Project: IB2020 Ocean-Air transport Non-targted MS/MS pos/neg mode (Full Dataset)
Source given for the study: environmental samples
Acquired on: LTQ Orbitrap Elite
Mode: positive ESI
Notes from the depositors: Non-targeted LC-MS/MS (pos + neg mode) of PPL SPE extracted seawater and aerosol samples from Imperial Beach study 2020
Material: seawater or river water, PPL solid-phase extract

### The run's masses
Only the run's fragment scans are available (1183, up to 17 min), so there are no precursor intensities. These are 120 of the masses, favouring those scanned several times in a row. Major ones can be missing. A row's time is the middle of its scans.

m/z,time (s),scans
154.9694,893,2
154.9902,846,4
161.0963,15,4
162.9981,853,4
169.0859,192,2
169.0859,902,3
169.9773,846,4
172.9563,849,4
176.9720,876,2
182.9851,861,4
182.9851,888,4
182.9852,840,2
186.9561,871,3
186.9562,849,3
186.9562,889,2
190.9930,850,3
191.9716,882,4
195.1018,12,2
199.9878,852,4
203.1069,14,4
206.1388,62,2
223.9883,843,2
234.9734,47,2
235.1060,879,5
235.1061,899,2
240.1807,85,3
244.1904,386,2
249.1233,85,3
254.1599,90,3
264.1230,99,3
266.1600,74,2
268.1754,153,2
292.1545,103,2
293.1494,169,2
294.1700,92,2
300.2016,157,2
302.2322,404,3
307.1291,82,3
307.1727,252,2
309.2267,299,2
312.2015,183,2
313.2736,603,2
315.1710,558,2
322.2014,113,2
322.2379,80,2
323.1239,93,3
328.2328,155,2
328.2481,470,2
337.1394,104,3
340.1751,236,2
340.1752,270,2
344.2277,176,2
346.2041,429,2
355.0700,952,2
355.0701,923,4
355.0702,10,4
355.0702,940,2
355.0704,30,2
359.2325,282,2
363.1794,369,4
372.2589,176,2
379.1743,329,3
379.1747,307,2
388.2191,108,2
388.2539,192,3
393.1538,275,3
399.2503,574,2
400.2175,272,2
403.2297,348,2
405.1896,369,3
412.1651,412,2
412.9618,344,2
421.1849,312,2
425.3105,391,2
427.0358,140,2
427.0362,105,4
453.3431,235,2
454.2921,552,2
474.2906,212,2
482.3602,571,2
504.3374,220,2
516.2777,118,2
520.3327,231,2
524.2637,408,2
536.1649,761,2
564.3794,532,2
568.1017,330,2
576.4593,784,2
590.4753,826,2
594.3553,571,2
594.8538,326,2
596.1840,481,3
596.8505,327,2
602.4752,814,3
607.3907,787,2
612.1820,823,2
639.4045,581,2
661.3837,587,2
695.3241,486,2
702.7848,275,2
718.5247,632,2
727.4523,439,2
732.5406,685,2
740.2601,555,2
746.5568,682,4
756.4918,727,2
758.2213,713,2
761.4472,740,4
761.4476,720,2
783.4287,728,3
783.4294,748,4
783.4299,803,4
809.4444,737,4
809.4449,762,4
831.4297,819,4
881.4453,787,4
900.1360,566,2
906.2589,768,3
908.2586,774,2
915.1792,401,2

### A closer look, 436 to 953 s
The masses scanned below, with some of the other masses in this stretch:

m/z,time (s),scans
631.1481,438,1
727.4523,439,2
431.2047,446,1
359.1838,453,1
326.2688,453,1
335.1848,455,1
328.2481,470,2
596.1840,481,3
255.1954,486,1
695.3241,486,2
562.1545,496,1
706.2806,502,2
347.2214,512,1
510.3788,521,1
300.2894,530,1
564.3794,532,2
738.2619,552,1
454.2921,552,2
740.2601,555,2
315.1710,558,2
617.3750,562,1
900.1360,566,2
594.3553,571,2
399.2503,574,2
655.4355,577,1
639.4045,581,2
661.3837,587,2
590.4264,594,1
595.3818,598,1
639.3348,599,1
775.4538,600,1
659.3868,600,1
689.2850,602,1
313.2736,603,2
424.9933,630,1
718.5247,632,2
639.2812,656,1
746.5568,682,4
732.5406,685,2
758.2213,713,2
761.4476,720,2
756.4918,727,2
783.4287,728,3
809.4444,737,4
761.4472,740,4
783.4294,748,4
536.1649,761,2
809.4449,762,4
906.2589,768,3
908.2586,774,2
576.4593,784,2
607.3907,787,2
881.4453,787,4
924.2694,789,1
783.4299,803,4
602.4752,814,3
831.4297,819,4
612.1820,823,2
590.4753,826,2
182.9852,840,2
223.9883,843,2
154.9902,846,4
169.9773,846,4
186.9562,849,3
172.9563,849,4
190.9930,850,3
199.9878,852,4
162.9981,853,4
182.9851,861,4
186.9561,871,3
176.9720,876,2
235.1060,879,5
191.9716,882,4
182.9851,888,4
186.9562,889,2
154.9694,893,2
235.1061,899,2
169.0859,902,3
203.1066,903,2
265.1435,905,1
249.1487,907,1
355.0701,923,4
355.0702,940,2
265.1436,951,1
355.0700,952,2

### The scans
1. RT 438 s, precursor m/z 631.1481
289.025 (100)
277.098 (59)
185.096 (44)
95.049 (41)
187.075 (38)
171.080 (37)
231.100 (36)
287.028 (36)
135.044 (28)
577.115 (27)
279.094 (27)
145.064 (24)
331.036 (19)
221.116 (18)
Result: Precursor loses 3 H2O to 577.115. By mass alone: 95.049 C6H7O+. Ranked ion formulas (unconfirmed): C20H32N4O17P+ 0.08. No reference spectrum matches.

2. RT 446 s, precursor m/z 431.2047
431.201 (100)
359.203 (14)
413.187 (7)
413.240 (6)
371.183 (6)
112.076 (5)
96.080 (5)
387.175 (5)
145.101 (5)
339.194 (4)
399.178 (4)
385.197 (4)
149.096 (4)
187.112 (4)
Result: Precursor loses CH4O to 399.178, CH2O2 to 385.197, C2H4O2 to 371.183. By mass alone: 149.096 C10H13O+, 145.101 C11H13+, 112.076 C6H10NO+, 96.080 C6H10N+. No confident formula. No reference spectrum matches.

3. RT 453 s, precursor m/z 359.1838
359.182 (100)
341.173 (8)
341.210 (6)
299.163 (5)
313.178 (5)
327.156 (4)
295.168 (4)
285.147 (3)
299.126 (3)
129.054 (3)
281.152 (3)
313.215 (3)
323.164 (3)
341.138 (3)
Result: Ion formula probably C21H27O5+. Another ion of the same compound would help confirm this.
Assigned peaks: m/z 129.054 C6H9O3+; m/z 281.152 C19H21O2+; m/z 285.147 C18H21O3+; m/z 295.168 C20H23O2+; m/z 299.126 C18H19O4+; m/z 299.163 C19H23O3+; m/z 313.178 C20H25O3+; m/z 323.164 C21H23O3+; m/z 341.173 C21H25O4+; m/z 359.182 C21H27O5+ (precursor)

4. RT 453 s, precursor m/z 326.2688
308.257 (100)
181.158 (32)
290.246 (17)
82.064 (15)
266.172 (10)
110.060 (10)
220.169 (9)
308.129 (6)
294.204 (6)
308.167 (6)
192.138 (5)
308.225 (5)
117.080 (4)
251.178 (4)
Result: Ion formula C19H36NO3+; adduct and structure open. This scan alone may not settle the call.
Assigned peaks: m/z 82.064 C5H8N+; m/z 110.060 C6H8NO+; m/z 181.158 C12H21O+; m/z 308.257 C19H34NO2+

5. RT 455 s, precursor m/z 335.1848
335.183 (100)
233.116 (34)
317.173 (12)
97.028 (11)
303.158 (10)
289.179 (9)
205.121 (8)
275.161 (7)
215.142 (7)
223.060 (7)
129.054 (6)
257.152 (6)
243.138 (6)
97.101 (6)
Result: Ion formula C19H27O5+; adduct and structure open.
Assigned peaks: m/z 97.028 C5H5O2+; m/z 97.101 C7H13+; m/z 129.054 C6H9O3+; m/z 205.121 C13H17O2+; m/z 215.142 C15H19O+; m/z 223.060 C11H11O5+; m/z 233.116 C14H17O3+; m/z 243.138 C16H19O2+; m/z 289.179 C18H25O3+; m/z 303.158 C18H23O4+; m/z 317.173 C19H25O4+; m/z 335.183 C19H27O5+ (precursor)

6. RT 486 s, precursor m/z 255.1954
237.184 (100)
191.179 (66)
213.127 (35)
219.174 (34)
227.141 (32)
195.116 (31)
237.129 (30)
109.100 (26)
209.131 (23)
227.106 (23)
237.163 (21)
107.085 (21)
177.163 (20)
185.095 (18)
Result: Ion C15H27O3+, likely [M+H]+ of C15H26O3; structure open.
Assigned peaks: m/z 107.085 C8H11+; m/z 109.100 C8H13+; m/z 177.163 C13H21+; m/z 191.179 C14H23+; m/z 219.174 C15H23O+; m/z 237.184 C15H25O2+

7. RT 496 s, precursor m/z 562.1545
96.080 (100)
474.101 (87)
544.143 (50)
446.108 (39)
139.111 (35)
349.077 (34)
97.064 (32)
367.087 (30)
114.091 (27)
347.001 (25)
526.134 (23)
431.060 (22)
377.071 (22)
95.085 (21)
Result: Formula only (level 4): ion C26H28NO13+; adduct uncertain.
Assigned peaks: m/z 95.085 C7H11+; m/z 96.080 C6H10N+; m/z 97.064 C6H9O+; m/z 114.091 C6H12NO+; m/z 139.111 C9H15O+; m/z 349.077 C16H15NO8+•; m/z 367.087 C16H17NO9+•; m/z 377.071 C17H15NO9+•; m/z 431.060 C20H15O11+; m/z 446.108 C21H20NO10+; m/z 474.101 C22H20NO11+; m/z 526.134 C26H24NO11+; m/z 544.143 C26H26NO12+

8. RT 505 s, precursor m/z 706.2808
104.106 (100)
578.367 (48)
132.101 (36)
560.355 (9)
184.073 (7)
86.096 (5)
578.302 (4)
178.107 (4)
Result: By mass alone: 132.101 C6H14NO2+, 104.106 C5H14NO+. No confident formula. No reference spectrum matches.

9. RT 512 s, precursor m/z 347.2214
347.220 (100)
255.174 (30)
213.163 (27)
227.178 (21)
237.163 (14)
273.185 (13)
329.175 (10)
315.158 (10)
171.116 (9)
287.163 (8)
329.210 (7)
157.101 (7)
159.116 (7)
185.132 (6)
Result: Ion formula C21H31O4+; adduct and structure open.
Assigned peaks: m/z 157.101 C12H13+; m/z 159.116 C12H15+; m/z 171.116 C13H15+; m/z 185.132 C14H17+; m/z 213.163 C16H21+; m/z 227.178 C17H23+; m/z 237.163 C18H21+; m/z 255.174 C18H23O+; m/z 287.163 C18H23O3+; m/z 329.210 C21H29O3+; m/z 347.220 C21H31O4+ (precursor)

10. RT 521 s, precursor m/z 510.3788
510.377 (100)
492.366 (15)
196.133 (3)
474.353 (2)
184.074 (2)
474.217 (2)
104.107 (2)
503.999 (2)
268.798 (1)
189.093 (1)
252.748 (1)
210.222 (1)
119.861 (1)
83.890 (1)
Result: Ion C29H52NO6+, likely [M+H]+ of C29H51NO6; structure open.
Candidates for C29H51NO6 [M+H]+, with the chance of each: CCCCCCCCCCCCCCCCCC1(C)OC(=O)C(CN2C(=O)CCC2C(=O)OC)C1O, p=37%; CCCCCCCC(O)CCCCCCC(C(=O)O)C(O)CCC1(O)CCCC1C(O)C1=NC=CC1, p=8%; CCC(CC(=O)C1CCN(C(=O)CCCCCCCCCCCCCCCCC(=O)O)CC1)C(=O)O, p=6%; not listed, p=49%
Assigned peaks: m/z 104.107 C5H14NO+; m/z 196.133 C11H18NO2+; m/z 210.222 C14H28N+; m/z 492.366 C29H50NO5+; m/z 510.377 C29H52NO6+ (precursor)

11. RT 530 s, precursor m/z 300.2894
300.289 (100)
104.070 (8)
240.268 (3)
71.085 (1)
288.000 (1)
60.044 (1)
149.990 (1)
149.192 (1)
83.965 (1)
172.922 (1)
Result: Ion formula C18H38NO2+; adduct and structure open.
Candidates, with the chance of each: carboxymethyl-dimethyl-tetradecylazanium, CCCCCCCCCCCCCC[N+](C)(C)CC(=O)O as [M]+, p=11%; tetradecyl 4-aminobutanoate, CCCCCCCCCCCCCCOC(=O)CCCN as [M+H]+, p=4%; not listed, p=85%
Assigned peaks: m/z 60.044 C2H6NO+; m/z 71.085 C5H11+; m/z 104.070 C4H10NO2+; m/z 240.268 C16H34N+; m/z 300.289 C18H38NO2+ (precursor)

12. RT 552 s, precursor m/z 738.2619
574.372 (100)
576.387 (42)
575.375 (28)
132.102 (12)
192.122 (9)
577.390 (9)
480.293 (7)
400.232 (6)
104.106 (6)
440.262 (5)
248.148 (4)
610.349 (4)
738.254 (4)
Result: By mass alone: 132.102 C6H14NO2+, 104.106 C5H14NO+. No confident formula. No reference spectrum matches.

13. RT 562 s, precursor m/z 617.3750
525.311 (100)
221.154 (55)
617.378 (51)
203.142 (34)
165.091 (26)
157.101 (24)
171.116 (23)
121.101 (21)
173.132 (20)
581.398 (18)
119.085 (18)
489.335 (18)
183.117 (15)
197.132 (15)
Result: By mass alone: 173.132 C13H17+, 171.116 C13H15+, 165.091 C10H13O2+, 157.101 C12H13+, 121.101 C9H13+, 119.085 C9H11+. No confident formula. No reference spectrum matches.

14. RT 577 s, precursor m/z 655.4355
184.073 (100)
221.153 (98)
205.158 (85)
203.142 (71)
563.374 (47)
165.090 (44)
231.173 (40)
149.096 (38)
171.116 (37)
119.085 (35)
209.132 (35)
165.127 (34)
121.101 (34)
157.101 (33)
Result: By mass alone: 171.116 C13H15+, 165.127 C11H17O+, 165.090 C10H13O2+, 157.101 C12H13+, 149.096 C10H13O+, 121.101 C9H13+, 119.085 C9H11+. No confident formula. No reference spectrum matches.

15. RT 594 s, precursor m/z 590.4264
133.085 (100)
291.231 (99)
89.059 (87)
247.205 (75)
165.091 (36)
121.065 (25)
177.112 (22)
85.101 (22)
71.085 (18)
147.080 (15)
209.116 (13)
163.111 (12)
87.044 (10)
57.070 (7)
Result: [M+NH4]+ of C31H56O9; a weak lead is CCCCCCCCCc1ccc(OCCOCCOCCOCCOCCOCCOCCOCCO)cc1 or something close to it. Likely class: Phenol ethers.
Candidates for C31H56O9 [M+NH4]+, with the chance of each: CCCCCCCCCc1ccc(OCCOCCOCCOCCOCCOCCOCCOCCO)cc1, p=30%; CCCCCCC(C)(C)c1ccc(OCCOCCOCCOCCOCCOCCOCCOCCO)cc1, p=20%; not listed, p=50%
Assigned peaks: m/z 57.070 C4H9+; m/z 71.085 C5H11+; m/z 85.101 C6H13+; m/z 87.044 C4H7O2+; m/z 121.065 C8H9O+; m/z 147.080 C10H11O+; m/z 163.111 C11H15O+; m/z 165.091 C10H13O2+; m/z 209.116 C12H17O3+; m/z 247.205 C17H27O+; m/z 291.231 C19H31O2+

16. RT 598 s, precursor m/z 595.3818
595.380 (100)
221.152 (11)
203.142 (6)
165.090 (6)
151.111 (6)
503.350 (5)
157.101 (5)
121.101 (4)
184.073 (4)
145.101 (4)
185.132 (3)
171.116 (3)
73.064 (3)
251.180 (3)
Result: Comes out with scan 15, and the two masses fit one molecule, C31H56O9, as [M+NH4]+ there and [M+Na]+ here. From this scan alone: By mass alone: 171.116 C13H15+, 165.090 C10H13O2+, 157.101 C12H13+, 151.111 C10H15O+, 145.101 C11H13+, 121.101 C9H13+, 73.064 C4H9O+. No confident formula. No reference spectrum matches.

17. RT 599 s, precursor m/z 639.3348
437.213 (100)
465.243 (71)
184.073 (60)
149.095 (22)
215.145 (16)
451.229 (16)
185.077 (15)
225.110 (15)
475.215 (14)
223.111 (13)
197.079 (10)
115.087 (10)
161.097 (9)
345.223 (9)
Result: By mass alone: 149.095 C10H13O+. No confident formula. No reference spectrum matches.

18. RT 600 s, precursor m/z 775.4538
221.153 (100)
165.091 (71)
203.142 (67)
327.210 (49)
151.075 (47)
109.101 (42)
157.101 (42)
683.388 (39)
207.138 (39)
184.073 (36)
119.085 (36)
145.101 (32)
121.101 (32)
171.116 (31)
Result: By mass alone: 171.116 C13H15+, 165.091 C10H13O2+, 157.101 C12H13+, 151.075 C9H11O2+, 145.101 C11H13+, 121.101 C9H13+, 119.085 C9H11+, 109.101 C8H13+. No confident formula. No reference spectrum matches.

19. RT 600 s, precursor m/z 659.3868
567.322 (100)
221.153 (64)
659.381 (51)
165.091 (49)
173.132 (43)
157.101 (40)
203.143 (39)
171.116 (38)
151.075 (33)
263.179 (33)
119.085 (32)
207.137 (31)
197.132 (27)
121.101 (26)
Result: By mass alone: 173.132 C13H17+, 171.116 C13H15+, 165.091 C10H13O2+, 157.101 C12H13+, 151.075 C9H11O2+, 121.101 C9H13+, 119.085 C9H11+. No confident formula. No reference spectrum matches.

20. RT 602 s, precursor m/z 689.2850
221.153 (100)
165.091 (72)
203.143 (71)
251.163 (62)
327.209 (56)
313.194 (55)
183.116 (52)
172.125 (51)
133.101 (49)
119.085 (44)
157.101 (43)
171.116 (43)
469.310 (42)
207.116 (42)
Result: By mass alone: 171.116 C13H15+, 165.091 C10H13O2+, 157.101 C12H13+, 133.101 C10H13+, 119.085 C9H11+. No confident formula. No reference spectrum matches.

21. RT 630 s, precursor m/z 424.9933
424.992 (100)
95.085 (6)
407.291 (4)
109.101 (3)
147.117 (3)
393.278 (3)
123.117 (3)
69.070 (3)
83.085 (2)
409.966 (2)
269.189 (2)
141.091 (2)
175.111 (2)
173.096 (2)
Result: By mass alone: 147.117 C11H15+, 141.091 C8H13O2+, 123.117 C9H15+, 109.101 C8H13+, 95.085 C7H11+, 83.085 C6H11+, 69.070 C5H9+. No confident formula. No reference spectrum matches.

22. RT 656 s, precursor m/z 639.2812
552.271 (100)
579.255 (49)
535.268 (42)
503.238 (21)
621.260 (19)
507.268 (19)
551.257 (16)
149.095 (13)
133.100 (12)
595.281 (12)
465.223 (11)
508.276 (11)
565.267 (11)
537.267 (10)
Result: Ion formula probably C36H39N4O7+. Likely class: Tetrapyrroles and derivatives.
Assigned peaks: m/z 133.100 C10H13+; m/z 149.095 C10H13O+; m/z 465.223 C26H31N3O5+•; m/z 503.238 C29H33N3O5+•; m/z 565.267 C35H37N2O5+

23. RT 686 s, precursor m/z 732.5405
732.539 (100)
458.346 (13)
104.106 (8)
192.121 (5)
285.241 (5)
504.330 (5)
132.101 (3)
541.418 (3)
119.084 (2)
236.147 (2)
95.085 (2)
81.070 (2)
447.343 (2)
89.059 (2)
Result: Ion C43H74NO8+, likely [M+H]+ of C43H73NO8; structure open. This scan alone may not settle the call.
Assigned peaks: m/z 81.070 C6H9+; m/z 95.085 C7H11+; m/z 104.106 C5H14NO+; m/z 119.084 C9H11+; m/z 132.101 C6H14NO2+; m/z 192.121 C8H18NO4+; m/z 285.241 C17H33O3+; m/z 458.346 C25H48NO6+; m/z 504.330 C29H46NO6+; m/z 732.539 C43H74NO8+ (precursor)

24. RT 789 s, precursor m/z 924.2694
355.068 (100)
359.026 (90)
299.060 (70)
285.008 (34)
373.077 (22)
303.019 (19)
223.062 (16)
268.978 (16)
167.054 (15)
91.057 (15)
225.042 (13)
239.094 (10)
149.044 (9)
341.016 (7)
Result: Reads as siloxane background ion.

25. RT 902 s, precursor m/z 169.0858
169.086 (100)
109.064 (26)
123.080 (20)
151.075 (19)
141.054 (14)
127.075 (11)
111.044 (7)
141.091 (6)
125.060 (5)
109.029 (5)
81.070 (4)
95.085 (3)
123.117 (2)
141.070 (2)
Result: Ion C9H13O3+, likely [M+H]+ of C9H12O3; structure open.
Candidates for C9H12O3 [M+H]+, with the chance of each: 3-methyl-2-(3-oxobutyl)-2H-furan-5-one, CC(=O)CCC1OC(=O)C=C1C, p=11%; 3,5-dimethyl-5-(2-oxopropyl)furan-2-one, CC(=O)CC1(C)C=C(C)C(=O)O1, p=4%; 8-oxaspiro[4.5]decane-7,9-dione, O=C1CC2(CCCC2)CC(=O)O1, p=3%; not listed, p=82%
Assigned peaks: m/z 81.070 C6H9+; m/z 95.085 C7H11+; m/z 109.029 C6H5O2+; m/z 109.064 C7H9O+; m/z 111.044 C6H7O2+; m/z 123.080 C8H11O+; m/z 125.060 C7H9O2+; m/z 127.075 C7H11O2+; m/z 141.054 C7H9O3+; m/z 141.091 C8H13O2+; m/z 151.075 C9H11O2+; m/z 169.086 C9H13O3+ (precursor)

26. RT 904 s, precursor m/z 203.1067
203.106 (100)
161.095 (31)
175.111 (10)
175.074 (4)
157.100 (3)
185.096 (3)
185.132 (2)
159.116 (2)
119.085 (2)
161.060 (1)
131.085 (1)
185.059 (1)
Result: Ion formula C13H15O2+; adduct and structure open.
Assigned peaks: m/z 119.085 C9H11+; m/z 131.085 C10H11+; m/z 157.100 C12H13+; m/z 159.116 C12H15+; m/z 161.060 C10H9O2+; m/z 161.095 C11H13O+; m/z 175.074 C11H11O2+; m/z 175.111 C12H15O+; m/z 185.096 C13H13O+; m/z 203.106 C13H15O2+ (precursor)

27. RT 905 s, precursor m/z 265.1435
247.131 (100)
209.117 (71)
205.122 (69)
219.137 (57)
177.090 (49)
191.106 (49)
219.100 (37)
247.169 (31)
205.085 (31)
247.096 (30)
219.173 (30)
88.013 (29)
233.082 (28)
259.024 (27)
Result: Ion formula C15H21O4+; adduct and structure open.
Assigned peaks: m/z 177.090 C11H13O2+; m/z 191.106 C12H15O2+; m/z 205.085 C12H13O3+; m/z 205.122 C13H17O2+; m/z 209.117 C12H17O3+; m/z 219.100 C13H15O3+; m/z 219.137 C14H19O2+; m/z 247.131 C15H19O3+

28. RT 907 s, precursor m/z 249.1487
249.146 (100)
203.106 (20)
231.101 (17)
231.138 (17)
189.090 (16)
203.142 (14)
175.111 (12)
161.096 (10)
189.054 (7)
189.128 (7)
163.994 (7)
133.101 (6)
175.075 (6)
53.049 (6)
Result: Ion formula C15H21O3+; adduct and structure open.
Candidates for C15H20O3 [M+H]+, with the chance of each: C=C1C(=O)OC2CC(C)=CCCC3(C)OC3CC12, p=5%; parthenolide, C=C1C(=O)OC2C1CCC(C)=CCCC1(C)OC21, p=5%; not listed, p=90%
Assigned peaks: m/z 133.101 C10H13+; m/z 161.096 C11H13O+; m/z 175.075 C11H11O2+; m/z 175.111 C12H15O+; m/z 189.090 C12H13O2+; m/z 203.106 C13H15O2+; m/z 203.142 C14H19O+; m/z 231.138 C15H19O2+; m/z 249.146 C15H21O3+ (precursor)

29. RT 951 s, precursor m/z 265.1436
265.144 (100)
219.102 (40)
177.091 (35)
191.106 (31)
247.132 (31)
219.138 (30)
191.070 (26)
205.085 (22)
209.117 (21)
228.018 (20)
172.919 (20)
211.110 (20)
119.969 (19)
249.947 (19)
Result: Ion formula C15H21O4+; adduct and structure open.
Assigned peaks: m/z 177.091 C11H13O2+; m/z 191.070 C11H11O3+; m/z 191.106 C12H15O2+; m/z 205.085 C12H13O3+; m/z 209.117 C12H17O3+; m/z 211.110 C15H15O+; m/z 219.102 C13H15O3+; m/z 247.132 C15H19O3+; m/z 265.144 C15H21O4+ (precursor)

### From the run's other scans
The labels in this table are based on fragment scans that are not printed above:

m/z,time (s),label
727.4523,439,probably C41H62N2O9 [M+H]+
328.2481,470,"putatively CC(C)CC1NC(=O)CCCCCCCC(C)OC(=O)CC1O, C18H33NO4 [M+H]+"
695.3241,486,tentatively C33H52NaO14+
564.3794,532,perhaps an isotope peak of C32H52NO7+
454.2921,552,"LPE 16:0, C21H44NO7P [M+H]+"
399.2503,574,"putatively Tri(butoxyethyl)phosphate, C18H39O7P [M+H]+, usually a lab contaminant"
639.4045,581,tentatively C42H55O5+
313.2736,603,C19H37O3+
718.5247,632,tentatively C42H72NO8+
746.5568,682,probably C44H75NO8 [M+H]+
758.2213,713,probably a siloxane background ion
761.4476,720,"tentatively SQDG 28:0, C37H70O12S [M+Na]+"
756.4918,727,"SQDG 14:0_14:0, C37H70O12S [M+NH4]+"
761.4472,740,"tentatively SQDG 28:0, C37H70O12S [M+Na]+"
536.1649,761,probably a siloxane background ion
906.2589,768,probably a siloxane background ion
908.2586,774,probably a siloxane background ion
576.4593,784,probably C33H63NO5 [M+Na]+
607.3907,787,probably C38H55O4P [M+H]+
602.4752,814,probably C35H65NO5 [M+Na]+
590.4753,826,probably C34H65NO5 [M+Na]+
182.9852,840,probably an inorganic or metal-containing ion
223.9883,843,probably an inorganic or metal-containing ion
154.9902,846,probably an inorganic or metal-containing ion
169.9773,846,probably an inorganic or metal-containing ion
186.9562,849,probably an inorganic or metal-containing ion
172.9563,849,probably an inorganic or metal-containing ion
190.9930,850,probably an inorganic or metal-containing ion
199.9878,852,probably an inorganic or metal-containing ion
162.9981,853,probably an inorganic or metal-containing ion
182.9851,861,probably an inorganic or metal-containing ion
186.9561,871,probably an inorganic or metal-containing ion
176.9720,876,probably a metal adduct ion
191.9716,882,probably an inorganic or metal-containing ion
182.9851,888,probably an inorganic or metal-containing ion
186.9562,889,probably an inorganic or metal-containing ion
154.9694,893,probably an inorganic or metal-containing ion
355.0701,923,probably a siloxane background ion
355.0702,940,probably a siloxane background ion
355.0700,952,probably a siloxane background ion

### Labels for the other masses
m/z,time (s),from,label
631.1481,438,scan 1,unlabelled
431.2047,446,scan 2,unlabelled
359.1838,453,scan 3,tentatively C21H27O5+
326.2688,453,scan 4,probably C19H36NO3+
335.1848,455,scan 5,C19H27O5+
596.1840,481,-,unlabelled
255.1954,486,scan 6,probably C15H26O3 [M+H]+
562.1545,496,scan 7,C26H28NO13+
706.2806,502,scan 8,unlabelled
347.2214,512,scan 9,C21H31O4+
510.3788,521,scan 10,probably C29H51NO6 [M+H]+
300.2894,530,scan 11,C18H38NO2+
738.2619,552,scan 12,unlabelled
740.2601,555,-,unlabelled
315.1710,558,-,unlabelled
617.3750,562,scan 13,unlabelled
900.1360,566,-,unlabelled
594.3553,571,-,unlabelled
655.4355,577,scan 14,unlabelled
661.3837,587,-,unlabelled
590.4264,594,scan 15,"tentatively CCCCCCCCCc1ccc(OCCOCCOCCOCCOCCOCCOCCOCCO)cc1 or an isomer, C31H56O9 [M+NH4]+, usually a lab contaminant"
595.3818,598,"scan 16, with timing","probably [M+Na]+ of the molecule that gives 590.4264 (tentatively CCCCCCCCCc1ccc(OCCOCCOCCOCCOCCOCCOCCOCCO)cc1 or an isomer), usually a lab contaminant"
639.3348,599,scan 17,unlabelled
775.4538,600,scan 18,unlabelled
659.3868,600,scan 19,unlabelled
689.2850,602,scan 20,unlabelled
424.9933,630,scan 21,unlabelled
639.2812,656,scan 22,tentatively C36H39N4O7+
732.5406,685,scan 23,probably C43H73NO8 [M+H]+
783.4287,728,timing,probably [M+2Na-H]+ of the molecule that gives 756.4918 (SQDG 14:0_14:0)
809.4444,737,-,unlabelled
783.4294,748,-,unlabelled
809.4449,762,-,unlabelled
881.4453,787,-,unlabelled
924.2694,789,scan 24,probably a siloxane background ion
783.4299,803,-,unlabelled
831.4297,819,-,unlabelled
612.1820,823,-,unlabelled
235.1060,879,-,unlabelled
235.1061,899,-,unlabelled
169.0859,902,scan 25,probably C9H12O3 [M+H]+
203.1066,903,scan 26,C13H15O2+
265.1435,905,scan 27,C15H21O4+
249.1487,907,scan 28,C15H21O3+
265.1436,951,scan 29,C15H21O4+

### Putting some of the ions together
- At 594 s, 2 masses probably come from one molecule, tentatively CCCCCCCCCc1ccc(OCCOCCOCCOCCOCCOCCOCCOCCO)cc1 or an isomer (C31H56O9), usually a lab contaminant: 590.4264 [M+NH4]+ and 595.3818 [M+Na]+.
- At 727 s, 2 masses probably come from one molecule, SQDG 14:0_14:0 (C37H70O12S): 756.4918 [M+NH4]+ and 783.4287 [M+2Na-H]+.